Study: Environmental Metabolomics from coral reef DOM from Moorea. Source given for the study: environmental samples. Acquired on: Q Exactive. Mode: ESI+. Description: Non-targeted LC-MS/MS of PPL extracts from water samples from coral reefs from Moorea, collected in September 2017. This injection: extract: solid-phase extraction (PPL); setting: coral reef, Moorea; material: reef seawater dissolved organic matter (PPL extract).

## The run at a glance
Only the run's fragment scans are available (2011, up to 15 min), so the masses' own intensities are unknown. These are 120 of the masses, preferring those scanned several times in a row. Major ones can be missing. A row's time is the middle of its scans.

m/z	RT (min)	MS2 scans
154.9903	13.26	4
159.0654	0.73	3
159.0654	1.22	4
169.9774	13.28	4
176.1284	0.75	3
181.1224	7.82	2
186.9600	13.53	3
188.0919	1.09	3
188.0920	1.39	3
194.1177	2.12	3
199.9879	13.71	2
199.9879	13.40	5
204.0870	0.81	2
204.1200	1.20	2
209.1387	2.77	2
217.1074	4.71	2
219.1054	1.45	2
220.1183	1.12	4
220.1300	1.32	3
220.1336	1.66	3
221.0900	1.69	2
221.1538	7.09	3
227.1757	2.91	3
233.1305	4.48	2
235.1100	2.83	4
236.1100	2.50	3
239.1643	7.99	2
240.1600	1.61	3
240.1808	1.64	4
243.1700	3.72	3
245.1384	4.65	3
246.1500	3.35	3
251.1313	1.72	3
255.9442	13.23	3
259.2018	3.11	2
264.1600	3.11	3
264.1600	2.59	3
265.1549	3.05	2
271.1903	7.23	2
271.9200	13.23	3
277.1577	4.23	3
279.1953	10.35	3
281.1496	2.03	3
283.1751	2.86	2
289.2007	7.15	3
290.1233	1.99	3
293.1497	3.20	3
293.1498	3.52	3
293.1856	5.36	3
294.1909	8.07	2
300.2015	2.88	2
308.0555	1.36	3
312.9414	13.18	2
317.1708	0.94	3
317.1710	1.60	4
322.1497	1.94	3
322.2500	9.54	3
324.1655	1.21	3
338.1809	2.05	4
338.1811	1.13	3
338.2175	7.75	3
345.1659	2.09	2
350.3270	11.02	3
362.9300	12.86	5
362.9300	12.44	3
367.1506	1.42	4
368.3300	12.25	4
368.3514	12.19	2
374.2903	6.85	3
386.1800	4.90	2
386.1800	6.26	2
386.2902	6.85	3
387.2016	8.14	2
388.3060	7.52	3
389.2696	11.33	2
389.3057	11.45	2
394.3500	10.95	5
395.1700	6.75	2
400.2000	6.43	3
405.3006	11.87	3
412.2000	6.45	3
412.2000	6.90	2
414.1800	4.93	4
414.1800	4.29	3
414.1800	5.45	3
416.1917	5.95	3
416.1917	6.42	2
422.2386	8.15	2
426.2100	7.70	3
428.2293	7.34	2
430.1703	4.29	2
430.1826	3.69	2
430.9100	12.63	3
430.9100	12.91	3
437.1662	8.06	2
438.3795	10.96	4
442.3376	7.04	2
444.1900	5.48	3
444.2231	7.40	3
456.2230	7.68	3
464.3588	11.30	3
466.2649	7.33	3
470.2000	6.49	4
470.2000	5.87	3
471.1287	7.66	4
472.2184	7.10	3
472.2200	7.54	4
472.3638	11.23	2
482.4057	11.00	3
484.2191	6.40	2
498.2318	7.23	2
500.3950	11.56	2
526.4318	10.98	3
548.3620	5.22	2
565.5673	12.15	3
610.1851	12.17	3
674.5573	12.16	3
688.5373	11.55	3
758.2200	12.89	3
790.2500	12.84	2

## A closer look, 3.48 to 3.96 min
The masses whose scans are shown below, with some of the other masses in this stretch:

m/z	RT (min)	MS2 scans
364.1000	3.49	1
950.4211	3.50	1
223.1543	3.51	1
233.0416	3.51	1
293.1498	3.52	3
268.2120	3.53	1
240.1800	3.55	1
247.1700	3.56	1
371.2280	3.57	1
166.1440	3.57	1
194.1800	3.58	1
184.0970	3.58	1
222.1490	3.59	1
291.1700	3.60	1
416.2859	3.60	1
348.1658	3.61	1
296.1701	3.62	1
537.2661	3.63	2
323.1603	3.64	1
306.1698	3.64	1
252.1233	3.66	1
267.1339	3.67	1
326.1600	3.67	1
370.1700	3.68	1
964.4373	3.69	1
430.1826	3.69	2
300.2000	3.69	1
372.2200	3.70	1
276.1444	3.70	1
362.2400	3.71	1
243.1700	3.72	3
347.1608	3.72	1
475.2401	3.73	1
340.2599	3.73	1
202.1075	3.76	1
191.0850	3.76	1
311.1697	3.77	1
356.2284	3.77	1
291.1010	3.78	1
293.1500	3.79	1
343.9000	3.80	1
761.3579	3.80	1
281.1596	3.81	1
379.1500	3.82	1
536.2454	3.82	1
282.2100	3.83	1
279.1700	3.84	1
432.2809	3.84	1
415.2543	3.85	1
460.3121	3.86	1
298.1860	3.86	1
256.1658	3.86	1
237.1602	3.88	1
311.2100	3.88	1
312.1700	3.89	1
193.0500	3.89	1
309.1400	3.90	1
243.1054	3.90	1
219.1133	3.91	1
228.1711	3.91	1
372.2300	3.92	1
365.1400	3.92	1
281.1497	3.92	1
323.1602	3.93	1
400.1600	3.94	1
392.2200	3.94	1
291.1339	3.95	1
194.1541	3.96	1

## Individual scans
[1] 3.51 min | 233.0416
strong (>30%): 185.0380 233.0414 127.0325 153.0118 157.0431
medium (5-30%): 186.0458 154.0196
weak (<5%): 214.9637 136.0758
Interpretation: Tentative formulas, best first: C8H13N2O2S2+, score 0.60. Top candidate: [M+H]+ of C8H12N2O2S2. Under C8H13N2O2S2+: assigned ions: 185.0380 C7H9N2O2S+, 157.0431 C6H9N2OS+, 153.0118 C6H5N2OS+, 136.0758 C8H10NO+, 127.0325 C5H7N2S+. Mass differences fit CH4S to 185.0380.

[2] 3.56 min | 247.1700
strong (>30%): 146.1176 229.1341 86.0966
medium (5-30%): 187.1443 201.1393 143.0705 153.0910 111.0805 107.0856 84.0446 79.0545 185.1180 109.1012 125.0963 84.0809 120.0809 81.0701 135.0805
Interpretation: Small ions: 153.0910 C9H13O2+, 135.0805 C9H11O+, 125.0963 C8H13O+, 111.0805 C7H11O+, 109.1012 C8H13+, 107.0856 C8H11+, 86.0966 C5H12N+, 84.0809 C5H10N+, 81.0701 C6H9+, 79.0545 C6H7+. Commonly read as 86.0966 (leucine or isoleucine immonium), though other structures fit.

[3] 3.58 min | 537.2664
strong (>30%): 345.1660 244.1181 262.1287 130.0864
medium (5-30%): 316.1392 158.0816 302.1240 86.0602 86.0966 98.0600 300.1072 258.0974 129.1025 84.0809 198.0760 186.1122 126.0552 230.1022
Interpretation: Tentative formulas, best first: C23H41N2O12+, score 0.38; C24H45N2O7S2+, score 0.14. Small ions: 158.0816 C7H12NO3+, 130.0864 C6H12NO2+, 129.1025 C6H13N2O+, 126.0552 C6H8NO2+, 98.0600 C5H8NO+, 86.0966 C5H12N+, 86.0602 C4H8NO+, 84.0809 C5H10N+. Commonly read as 86.0966 (leucine or isoleucine immonium), though other structures fit.

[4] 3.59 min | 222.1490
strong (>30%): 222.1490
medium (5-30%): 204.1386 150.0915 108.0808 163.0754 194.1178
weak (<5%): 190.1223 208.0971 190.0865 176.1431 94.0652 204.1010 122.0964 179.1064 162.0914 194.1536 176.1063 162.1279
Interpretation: Ion formula C13H20NO2+; adduct and structure open.
Peak formulas, by exact mass: 222.1490 precursor; 204.1386 C13H18NO+ (loss of H2O); 194.1536 C12H20NO+ (loss of CO); 194.1178 C11H16NO2+ (loss of C2H4); 190.1223 C12H16NO+ (loss of CH4O); 179.1064 C11H15O2+ (loss of C2H5N); 176.1431 C12H18N+ (loss of CH2O2); 176.1063 C11H14NO+ (loss of C2H6O); 163.0754 C10H11O2+ (loss of C3H9N); 162.1279 C11H16N+ (loss of C2H4O2); 162.0914 C10H12NO+ (loss of C3H8O); 150.0915 C9H12NO+ (loss of C4H8O); 122.0964 C8H12N+; 108.0808 C7H10N+; 94.0652 C6H8N+

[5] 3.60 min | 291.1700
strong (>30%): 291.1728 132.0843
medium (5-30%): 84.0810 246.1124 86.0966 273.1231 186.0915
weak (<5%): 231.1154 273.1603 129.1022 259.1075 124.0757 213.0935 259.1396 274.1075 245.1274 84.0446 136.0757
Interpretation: Mass differences fit C2H7N to 246.1124. Small ions: 129.1022 C6H13N2O+, 124.0757 C7H10NO+, 86.0966 C5H12N+, 84.0810 C5H10N+. Commonly read as 86.0966 (leucine or isoleucine immonium), 84.0810 (lysine or pipecolate immonium), though other structures fit.

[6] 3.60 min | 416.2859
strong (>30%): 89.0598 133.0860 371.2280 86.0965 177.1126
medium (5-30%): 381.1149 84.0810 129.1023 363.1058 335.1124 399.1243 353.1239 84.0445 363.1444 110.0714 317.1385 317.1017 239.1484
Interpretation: Ion formula C18H42NO9+; adduct and structure open. Likely class: Organooxygen compounds.
Peak formulas, by exact mass: 371.2280 C16H35O9+ (loss of C2H7N); 239.1484 C10H23O6+; 177.1126 C8H17O4+; 133.0860 C6H13O3+; 89.0598 C4H9O2+

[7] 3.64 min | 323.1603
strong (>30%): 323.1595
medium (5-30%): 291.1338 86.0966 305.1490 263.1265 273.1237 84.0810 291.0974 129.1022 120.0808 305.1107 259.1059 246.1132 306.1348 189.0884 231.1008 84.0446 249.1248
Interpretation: Ion C16H23N2O5+, likely [M+H]+ of C16H22N2O5; structure open.
Peak formulas, by exact mass: 323.1595 precursor; 306.1348 C16H20NO5+ (loss of NH3); 305.1490 C16H21N2O4+ (loss of H2O); 291.1338 C15H19N2O4+ (loss of CH4O); 273.1237 C15H17N2O3+; 246.1132 C14H16NO3+ (loss of C2H7NO2); 231.1008 C14H15O3+ (loss of C2H8N2O2); 129.1022 C6H13N2O+; 120.0808 C8H10N+; 86.0966 C5H12N+; 84.0810 C5H10N+; 84.0446 C4H6NO+

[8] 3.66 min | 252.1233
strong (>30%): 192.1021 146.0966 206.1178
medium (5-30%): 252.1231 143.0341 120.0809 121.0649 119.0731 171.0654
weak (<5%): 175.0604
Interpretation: Ion formula C13H18NO4+; adduct and structure open. Likely class: Carboxylic acids and derivatives.
Peak formulas, by exact mass: 252.1231 precursor; 206.1178 C12H16NO2+ (loss of CH2O2); 192.1021 C11H14NO2+ (loss of C2H4O2); 171.0654 C8H11O4+ (loss of C5H7N); 146.0966 C10H12N+; 143.0341 C6H7O4+; 121.0649 C8H9O+; 120.0809 C8H10N+

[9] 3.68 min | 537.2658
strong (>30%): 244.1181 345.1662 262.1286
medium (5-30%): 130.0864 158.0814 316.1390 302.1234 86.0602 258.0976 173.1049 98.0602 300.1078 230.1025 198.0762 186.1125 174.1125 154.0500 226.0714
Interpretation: Tentative formulas, best first: C23H41N2O12+, score 0.66. Under C23H41N2O12+: assigned product ions: 345.1662 C15H25N2O7+, 316.1390 C14H22NO7+, 302.1234 C13H20NO7+, 300.1078 C13H18NO7+, 262.1286 C11H20NO6+, 258.0976 C11H16NO6+, 244.1181 C11H18NO5+, 230.1025 C10H16NO5+, 226.0714 C10H12NO5+, 198.0762 C9H12NO4+, 186.1125 C9H16NO3+, 174.1125 C8H16NO3+, 158.0814 C7H12NO3+, 154.0500 C7H8NO3+, 130.0864 C6H12NO2+, 98.0602 C5H8NO+, 86.0602 C4H8NO+.

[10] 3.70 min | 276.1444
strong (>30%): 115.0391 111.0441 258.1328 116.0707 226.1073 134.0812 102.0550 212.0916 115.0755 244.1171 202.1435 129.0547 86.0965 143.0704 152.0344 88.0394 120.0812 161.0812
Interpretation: Ion C12H22NO6+, likely [M+H]+ of C12H21NO6; structure open. Likely class: Carboxylic acids and derivatives.
Peak formulas, by exact mass: 258.1328 C12H20NO5+ (loss of H2O); 226.1073 C11H16NO4+; 212.0916 C10H14NO4+; 202.1435 C10H20NO3+ (loss of C2H2O3); 161.0812 C7H13O4+; 143.0704 C7H11O3+; 134.0812 C5H12NO3+; 129.0547 C6H9O3+; 120.0812 C8H10N+; 116.0707 C5H10NO2+; 115.0755 C6H11O2+; 115.0391 C5H7O3+; 111.0441 C6H7O2+; 102.0550 C4H8NO2+; 88.0394 C3H6NO2+; 86.0965 C5H12N+

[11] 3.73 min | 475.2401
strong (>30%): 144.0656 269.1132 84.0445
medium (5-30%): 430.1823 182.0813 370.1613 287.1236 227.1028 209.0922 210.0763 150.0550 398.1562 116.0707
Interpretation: Tentative formulas, best first: C20H35N4O9+, score 0.45. Mass differences fit C2H7N to 430.1823. Small ions: 144.0656 C6H10NO3+, 116.0707 C5H10NO2+, 84.0445 C4H6NO+. Commonly read as 84.0445 (glutamate or glutamine fragment), though other structures fit.

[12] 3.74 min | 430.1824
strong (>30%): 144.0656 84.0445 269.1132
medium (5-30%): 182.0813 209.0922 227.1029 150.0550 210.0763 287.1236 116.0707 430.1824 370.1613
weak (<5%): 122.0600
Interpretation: Ion formula probably C18H28N3O9+.
Peak formulas, by exact mass: 430.1824 precursor; 370.1613 C16H24N3O7+ (loss of C2H4O2); 287.1236 C12H19N2O6+; 269.1132 C12H17N2O5+; 227.1029 C10H15N2O4+; 210.0763 C10H12NO4+; 209.0922 C10H13N2O3+; 182.0813 C9H12NO3+; 150.0550 C8H8NO2+; 144.0656 C6H10NO3+; 122.0600 C7H8NO+; 116.0707 C5H10NO2+; 84.0445 C4H6NO+

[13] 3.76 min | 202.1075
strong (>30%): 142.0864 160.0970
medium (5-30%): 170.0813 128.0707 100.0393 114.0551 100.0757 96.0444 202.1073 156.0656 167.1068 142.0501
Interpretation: Ion formula C9H16NO4+; adduct and structure open.
Peak formulas, by exact mass: 202.1073 precursor; 170.0813 C8H12NO3+ (loss of CH4O); 160.0970 C7H14NO3+ (loss of C2H2O); 156.0656 C7H10NO3+ (loss of C2H6O); 142.0864 C7H12NO2+ (loss of C2H4O2); 142.0501 C6H8NO3+ (loss of C3H8O); 128.0707 C6H10NO2+ (loss of C3H6O2); 114.0551 C5H8NO2+ (loss of C4H8O2); 100.0757 C5H10NO+; 100.0393 C4H6NO2+; 96.0444 C5H6NO+

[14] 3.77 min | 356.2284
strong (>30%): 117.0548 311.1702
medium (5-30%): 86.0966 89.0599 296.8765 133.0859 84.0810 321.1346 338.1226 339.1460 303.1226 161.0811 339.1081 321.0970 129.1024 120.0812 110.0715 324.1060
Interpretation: Ion formula C15H34NO8+; adduct and structure open.
Peak formulas, by exact mass: 311.1702 C13H27O8+ (loss of C2H7N); 161.0811 C7H13O4+; 133.0859 C6H13O3+; 117.0548 C5H9O3+; 89.0599 C4H9O2+

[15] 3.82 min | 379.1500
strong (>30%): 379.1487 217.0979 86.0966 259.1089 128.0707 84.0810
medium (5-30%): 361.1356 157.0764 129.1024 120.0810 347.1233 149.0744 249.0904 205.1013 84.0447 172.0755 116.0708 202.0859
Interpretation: Ion formula probably C18H23N2O7+.
Peak formulas, by exact mass: 379.1487 precursor; 347.1233 C17H19N2O6+ (loss of CH4O); 259.1089 C14H15N2O3+; 249.0904 C17H13O2+; 217.0979 C12H13N2O2+; 205.1013 C16H13+; 202.0859 C12H12NO2+; 172.0755 C11H10NO+; 157.0764 C10H9N2+; 129.1024 C6H13N2O+; 128.0707 C6H10NO2+; 120.0810 C8H10N+; 116.0708 C5H10NO2+; 86.0966 C5H12N+; 84.0810 C5H10N+; 84.0447 C4H6NO+

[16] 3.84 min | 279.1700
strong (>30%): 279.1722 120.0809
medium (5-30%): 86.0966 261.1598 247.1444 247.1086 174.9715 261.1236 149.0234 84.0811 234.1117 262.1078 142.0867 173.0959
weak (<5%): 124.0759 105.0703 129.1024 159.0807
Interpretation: Ion formula probably C15H23N2O3+. Likely class: Carboxylic acids and derivatives.
Peak formulas, by exact mass: 279.1722 precursor; 261.1598 C15H21N2O2+ (loss of H2O); 247.1444 C14H19N2O2+ (loss of CH4O); 234.1117 C13H16NO3+ (loss of C2H7N); 173.0959 C12H13O+; 159.0807 C11H11O+; 149.0234 C8H5O3+; 142.0867 C7H12NO2+; 129.1024 C6H13N2O+; 124.0759 C7H10NO+; 120.0809 C8H10N+; 105.0703 C8H9+; 86.0966 C5H12N+; 84.0811 C5H10N+

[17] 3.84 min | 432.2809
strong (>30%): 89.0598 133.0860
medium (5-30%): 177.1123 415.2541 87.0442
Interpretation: Likely Nonaethylene glycol, OCCOCCOCCOCCOCCOCCOCCOCCOCCO (C18H38O10, [M+NH4]+).
Possible structures for C18H38O10 [M+NH4]+ (probability): Nonaethylene glycol, OCCOCCOCCOCCOCCOCCOCCOCCOCCO, p=88%; not listed, p=12%
Peak formulas, by exact mass: 415.2541 C18H39O10+ (loss of NH3); 177.1123 C8H17O4+ (piece *CCOCCOCCOCCO); 133.0860 C6H13O3+ (piece *CCOCCOCCO); 89.0598 C4H9O2+ (piece *CCOCCO); 87.0442 C4H7O2+

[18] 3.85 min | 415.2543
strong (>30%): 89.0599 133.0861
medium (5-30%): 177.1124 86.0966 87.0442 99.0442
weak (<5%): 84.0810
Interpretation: Comes out with scan 17, and the two masses fit one molecule, C18H38O10, as [M+NH4]+ there and [M+H]+ here. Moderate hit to Nonaethylene glycol, C(COCCO)OCCOCCOCCOCCOCCOCCOCCO; C18H38O10 as [M+H]+. The formula is firmer than the structure.
Peak formulas, by exact mass: 177.1124 C8H17O4+; 133.0861 C6H13O3+; 89.0599 C4H9O2+; 87.0442 C4H7O2+

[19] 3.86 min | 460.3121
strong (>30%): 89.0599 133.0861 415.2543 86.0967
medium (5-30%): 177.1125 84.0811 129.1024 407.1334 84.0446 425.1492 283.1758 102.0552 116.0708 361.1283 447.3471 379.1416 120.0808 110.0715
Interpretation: Ion formula C20H46NO10+; adduct and structure open.
Peak formulas, by exact mass: 415.2543 C18H39O10+ (loss of C2H7N); 283.1758 C12H27O7+; 177.1125 C8H17O4+; 133.0861 C6H13O3+; 89.0599 C4H9O2+

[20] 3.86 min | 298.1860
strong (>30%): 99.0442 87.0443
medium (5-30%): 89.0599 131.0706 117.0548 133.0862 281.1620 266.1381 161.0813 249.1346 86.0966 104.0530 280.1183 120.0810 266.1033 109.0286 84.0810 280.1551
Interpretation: Ion C12H28NO7+, likely [M+NH4]+ of C12H24O7; structure open.
Peak formulas, by exact mass: 161.0813 C7H13O4+; 133.0862 C6H13O3+; 131.0706 C6H11O3+; 117.0548 C5H9O3+; 109.0286 C6H5O2+; 99.0442 C5H7O2+; 89.0599 C4H9O2+; 87.0443 C4H7O2+

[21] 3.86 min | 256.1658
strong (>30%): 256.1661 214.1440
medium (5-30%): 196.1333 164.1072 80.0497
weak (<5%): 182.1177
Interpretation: Ion C12H22N3O3+, likely [M+H]+ of C12H21N3O3; structure open.
Peak formulas, by exact mass: 256.1661 precursor; 214.1440 C11H20NO3+ (loss of CH2N2); 196.1333 C11H18NO2+ (loss of CH4N2O); 182.1177 C10H16NO2+ (loss of C2H6N2O); 164.1072 C10H14NO+ (loss of C2H8N2O2); 80.0497 C5H6N+

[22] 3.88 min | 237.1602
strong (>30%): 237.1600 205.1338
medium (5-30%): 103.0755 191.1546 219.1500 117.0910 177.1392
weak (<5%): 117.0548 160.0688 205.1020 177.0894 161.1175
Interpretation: Ion C13H21N2O2+, likely [M+H]+ of C13H20N2O2; structure open. This scan alone may not settle the call.
Peak formulas, by exact mass: 237.1600 precursor; 219.1500 C13H19N2O+ (loss of H2O); 205.1338 C12H17N2O+ (loss of CH4O); 191.1546 C12H19N2+ (loss of CH2O2); 177.1392 C11H17N2+ (loss of C2H4O2); 117.0910 C6H13O2+; 103.0755 C5H11O2+

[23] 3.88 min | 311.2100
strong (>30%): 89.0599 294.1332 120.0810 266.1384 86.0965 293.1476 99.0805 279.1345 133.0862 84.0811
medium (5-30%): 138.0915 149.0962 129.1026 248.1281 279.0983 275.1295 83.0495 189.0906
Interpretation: Small ions: 149.0962 C10H13O+, 138.0915 C8H12NO+, 133.0862 C6H13O3+, 129.1026 C6H13N2O+, 120.0810 C8H10N+, 99.0805 C6H11O+, 89.0599 C4H9O2+, 86.0965 C5H12N+, 84.0811 C5H10N+, 83.0495 C5H7O+. Commonly read as 133.0862 (polyethylene glycol unit), 120.0810 (phenylalanine immonium), 89.0599 (polyethylene glycol unit), though other structures fit.

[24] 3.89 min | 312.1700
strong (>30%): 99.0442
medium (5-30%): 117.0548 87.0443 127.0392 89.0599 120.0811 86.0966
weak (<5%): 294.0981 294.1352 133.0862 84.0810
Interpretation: Tentative formulas, best first: C18H22N3O2+, score 0.37. Small ions: 120.0811 C8H10N+, 117.0548 C5H9O3+, 99.0442 C5H7O2+, 89.0599 C4H9O2+, 87.0443 C4H7O2+, 86.0966 C5H12N+.

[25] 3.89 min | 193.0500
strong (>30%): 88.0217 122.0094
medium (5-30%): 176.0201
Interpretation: Ion formula probably C10H9O4+. This scan alone may not settle the call. Much of the strong signal is not assigned to this ion.

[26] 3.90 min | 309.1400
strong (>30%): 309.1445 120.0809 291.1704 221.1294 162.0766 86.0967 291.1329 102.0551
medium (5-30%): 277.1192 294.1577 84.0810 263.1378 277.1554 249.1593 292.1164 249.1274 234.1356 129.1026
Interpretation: Reads as metal adduct ion.

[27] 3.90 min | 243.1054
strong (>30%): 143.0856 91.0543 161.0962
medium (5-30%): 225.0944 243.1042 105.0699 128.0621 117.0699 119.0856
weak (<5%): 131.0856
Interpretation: Ion C12H19O3S+, likely [M+H]+ of C12H18O3S; structure open.
Peak formulas, by exact mass: 243.1042 precursor; 225.0944 C12H17O2S+ (loss of H2O); 161.0962 C11H13O+; 143.0856 C11H11+; 131.0856 C10H11+; 128.0621 C10H8+•; 119.0856 C9H11+; 117.0699 C9H9+; 105.0699 C8H9+; 91.0543 C7H7+

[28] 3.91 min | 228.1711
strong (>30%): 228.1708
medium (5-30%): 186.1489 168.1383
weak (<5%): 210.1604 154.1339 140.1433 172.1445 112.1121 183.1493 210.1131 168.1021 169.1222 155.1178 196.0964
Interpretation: Ion C11H22N3O2+, likely [M+H]+ of C11H21N3O2; structure open.
Peak formulas, by exact mass: 228.1708 precursor; 210.1604 C11H20N3O+ (loss of H2O); 186.1489 C10H20NO2+ (loss of CH2N2); 183.1493 C10H19N2O+ (loss of CH3NO); 172.1445 C8H18N3O+ (loss of C3H4O); 169.1222 C10H17O2+ (loss of CH5N3); 168.1383 C10H18NO+ (loss of CH4N2O); 168.1021 C9H14NO2+ (loss of C2H8N2); 155.1178 C8H15N2O+ (loss of C3H7NO); 154.1339 C8H16N3+ (loss of C3H6O2); 140.1433 C9H18N+ (loss of C2H4N2O2); 112.1121 C7H14N+

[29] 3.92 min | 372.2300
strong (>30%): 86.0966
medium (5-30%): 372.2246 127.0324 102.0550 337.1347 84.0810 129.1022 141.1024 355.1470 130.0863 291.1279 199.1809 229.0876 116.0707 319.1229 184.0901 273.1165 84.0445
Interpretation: Small ions: 141.1024 C7H13N2O+, 130.0863 C6H12NO2+, 129.1022 C6H13N2O+, 116.0707 C5H10NO2+, 102.0550 C4H8NO2+, 86.0966 C5H12N+, 84.0810 C5H10N+, 84.0445 C4H6NO+. Commonly read as 86.0966 (leucine or isoleucine immonium), though other structures fit.

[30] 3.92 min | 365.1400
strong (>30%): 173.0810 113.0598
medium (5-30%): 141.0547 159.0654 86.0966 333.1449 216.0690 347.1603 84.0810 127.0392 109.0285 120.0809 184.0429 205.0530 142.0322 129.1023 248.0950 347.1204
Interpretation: Small ions: 173.0810 C8H13O4+, 159.0654 C7H11O4+, 141.0547 C7H9O3+, 129.1023 C6H13N2O+, 127.0392 C6H7O3+, 120.0809 C8H10N+, 113.0598 C6H9O2+, 109.0285 C6H5O2+, 86.0966 C5H12N+, 84.0810 C5H10N+.

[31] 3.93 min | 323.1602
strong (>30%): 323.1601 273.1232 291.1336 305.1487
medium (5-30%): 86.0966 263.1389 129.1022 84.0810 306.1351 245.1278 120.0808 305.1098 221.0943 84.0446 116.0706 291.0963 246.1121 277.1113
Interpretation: Ion formula probably C16H23N2O5+.
Peak formulas, by exact mass: 323.1601 precursor; 291.1336 C15H19N2O4+ (loss of CH4O); 273.1232 C15H17N2O3+; 263.1389 C14H19N2O3+ (loss of C2H4O2); 246.1121 C14H16NO3+ (loss of C2H7NO2); 245.1278 C14H17N2O2+ (loss of C2H6O3); 129.1022 C6H13N2O+; 120.0808 C8H10N+; 116.0706 C5H10NO2+; 86.0966 C5H12N+; 84.0810 C5H10N+; 84.0446 C4H6NO+

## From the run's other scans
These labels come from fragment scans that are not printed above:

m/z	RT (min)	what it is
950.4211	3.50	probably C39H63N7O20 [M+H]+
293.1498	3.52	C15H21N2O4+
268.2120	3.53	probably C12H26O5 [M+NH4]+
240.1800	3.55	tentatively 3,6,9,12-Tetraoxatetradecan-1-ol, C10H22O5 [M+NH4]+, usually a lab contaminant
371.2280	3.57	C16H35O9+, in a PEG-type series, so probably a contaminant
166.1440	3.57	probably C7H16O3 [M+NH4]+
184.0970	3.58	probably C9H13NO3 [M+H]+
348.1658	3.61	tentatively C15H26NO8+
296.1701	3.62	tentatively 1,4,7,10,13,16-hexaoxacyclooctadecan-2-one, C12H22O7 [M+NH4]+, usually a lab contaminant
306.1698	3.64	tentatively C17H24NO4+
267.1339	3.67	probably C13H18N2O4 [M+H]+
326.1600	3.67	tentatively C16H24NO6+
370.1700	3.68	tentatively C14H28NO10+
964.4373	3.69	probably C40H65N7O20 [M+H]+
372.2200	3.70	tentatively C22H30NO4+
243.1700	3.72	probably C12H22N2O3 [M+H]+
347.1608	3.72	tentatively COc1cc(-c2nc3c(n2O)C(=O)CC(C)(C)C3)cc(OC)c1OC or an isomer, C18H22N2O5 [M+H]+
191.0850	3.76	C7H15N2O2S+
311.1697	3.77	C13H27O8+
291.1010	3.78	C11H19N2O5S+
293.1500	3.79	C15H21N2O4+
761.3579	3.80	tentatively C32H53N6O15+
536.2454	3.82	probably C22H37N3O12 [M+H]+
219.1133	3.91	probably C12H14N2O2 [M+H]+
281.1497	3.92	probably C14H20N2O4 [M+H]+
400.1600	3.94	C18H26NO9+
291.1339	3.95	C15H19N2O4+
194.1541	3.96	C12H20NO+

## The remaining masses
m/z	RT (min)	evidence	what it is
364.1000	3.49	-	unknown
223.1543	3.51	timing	probably [M+H]+ of the molecule that gives 240.1800 (tentatively 3,6,9,12-Tetraoxatetradecan-1-ol), usually a lab contaminant
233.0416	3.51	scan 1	unknown
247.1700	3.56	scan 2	unknown
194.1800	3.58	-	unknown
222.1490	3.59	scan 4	C13H20NO2+
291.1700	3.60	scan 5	unknown
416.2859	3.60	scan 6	C18H42NO9+, in a PEG-type series, so probably a contaminant
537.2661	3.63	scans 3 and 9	unknown
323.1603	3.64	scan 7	probably C16H22N2O5 [M+H]+
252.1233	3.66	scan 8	C13H18NO4+
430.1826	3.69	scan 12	tentatively C18H28N3O9+
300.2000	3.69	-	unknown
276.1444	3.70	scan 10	probably C12H21NO6 [M+H]+
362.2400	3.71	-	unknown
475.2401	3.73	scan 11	unknown
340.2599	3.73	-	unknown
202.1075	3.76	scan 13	C9H16NO4+
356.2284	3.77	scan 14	C15H34NO8+, in a PEG-type series, so probably a contaminant
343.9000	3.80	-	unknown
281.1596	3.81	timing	probably [M+H]+ of the molecule that gives 298.1860 (C12H24O7), in a PEG-type series, so probably a contaminant
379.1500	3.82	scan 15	tentatively C18H23N2O7+
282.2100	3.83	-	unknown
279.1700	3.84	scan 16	tentatively C15H23N2O3+
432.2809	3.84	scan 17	likely Nonaethylene glycol, C18H38O10 [M+NH4]+, usually a lab contaminant
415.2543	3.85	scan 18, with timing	probably [M+H]+ of the molecule that gives 432.2809 (likely Nonaethylene glycol), usually a lab contaminant
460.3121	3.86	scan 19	C20H46NO10+, in a PEG-type series, so probably a contaminant
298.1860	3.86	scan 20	probably C12H24O7 [M+NH4]+, in a PEG-type series, so probably a contaminant
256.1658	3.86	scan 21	probably C12H21N3O3 [M+H]+
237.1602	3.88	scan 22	probably C13H20N2O2 [M+H]+
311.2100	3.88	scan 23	unknown
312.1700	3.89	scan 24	unknown
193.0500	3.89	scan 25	tentatively C10H9O4+ (the spectrum may be mixed)
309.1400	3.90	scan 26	probably a metal adduct ion
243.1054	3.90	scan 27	probably C12H18O3S [M+H]+
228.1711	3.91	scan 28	probably C11H21N3O2 [M+H]+
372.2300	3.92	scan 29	unknown
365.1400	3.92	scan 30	unknown
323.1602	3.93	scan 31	tentatively C16H23N2O5+
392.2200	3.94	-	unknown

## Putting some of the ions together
- At 3.55 min, 2 masses probably come from one molecule, tentatively 3,6,9,12-Tetraoxatetradecan-1-ol (C10H22O5), usually a lab contaminant: 240.1800 [M+NH4]+ and 223.1543 [M+H]+.
- At 3.84 min, 2 masses probably come from one molecule, likely Nonaethylene glycol (C18H38O10), usually a lab contaminant: 432.2809 [M+NH4]+ and 415.2543 [M+H]+.
- At 3.86 min, 2 masses probably come from one molecule, C12H24O7, in a PEG-type series, so probably a contaminant: 298.1860 [M+NH4]+ and 281.1596 [M+H]+.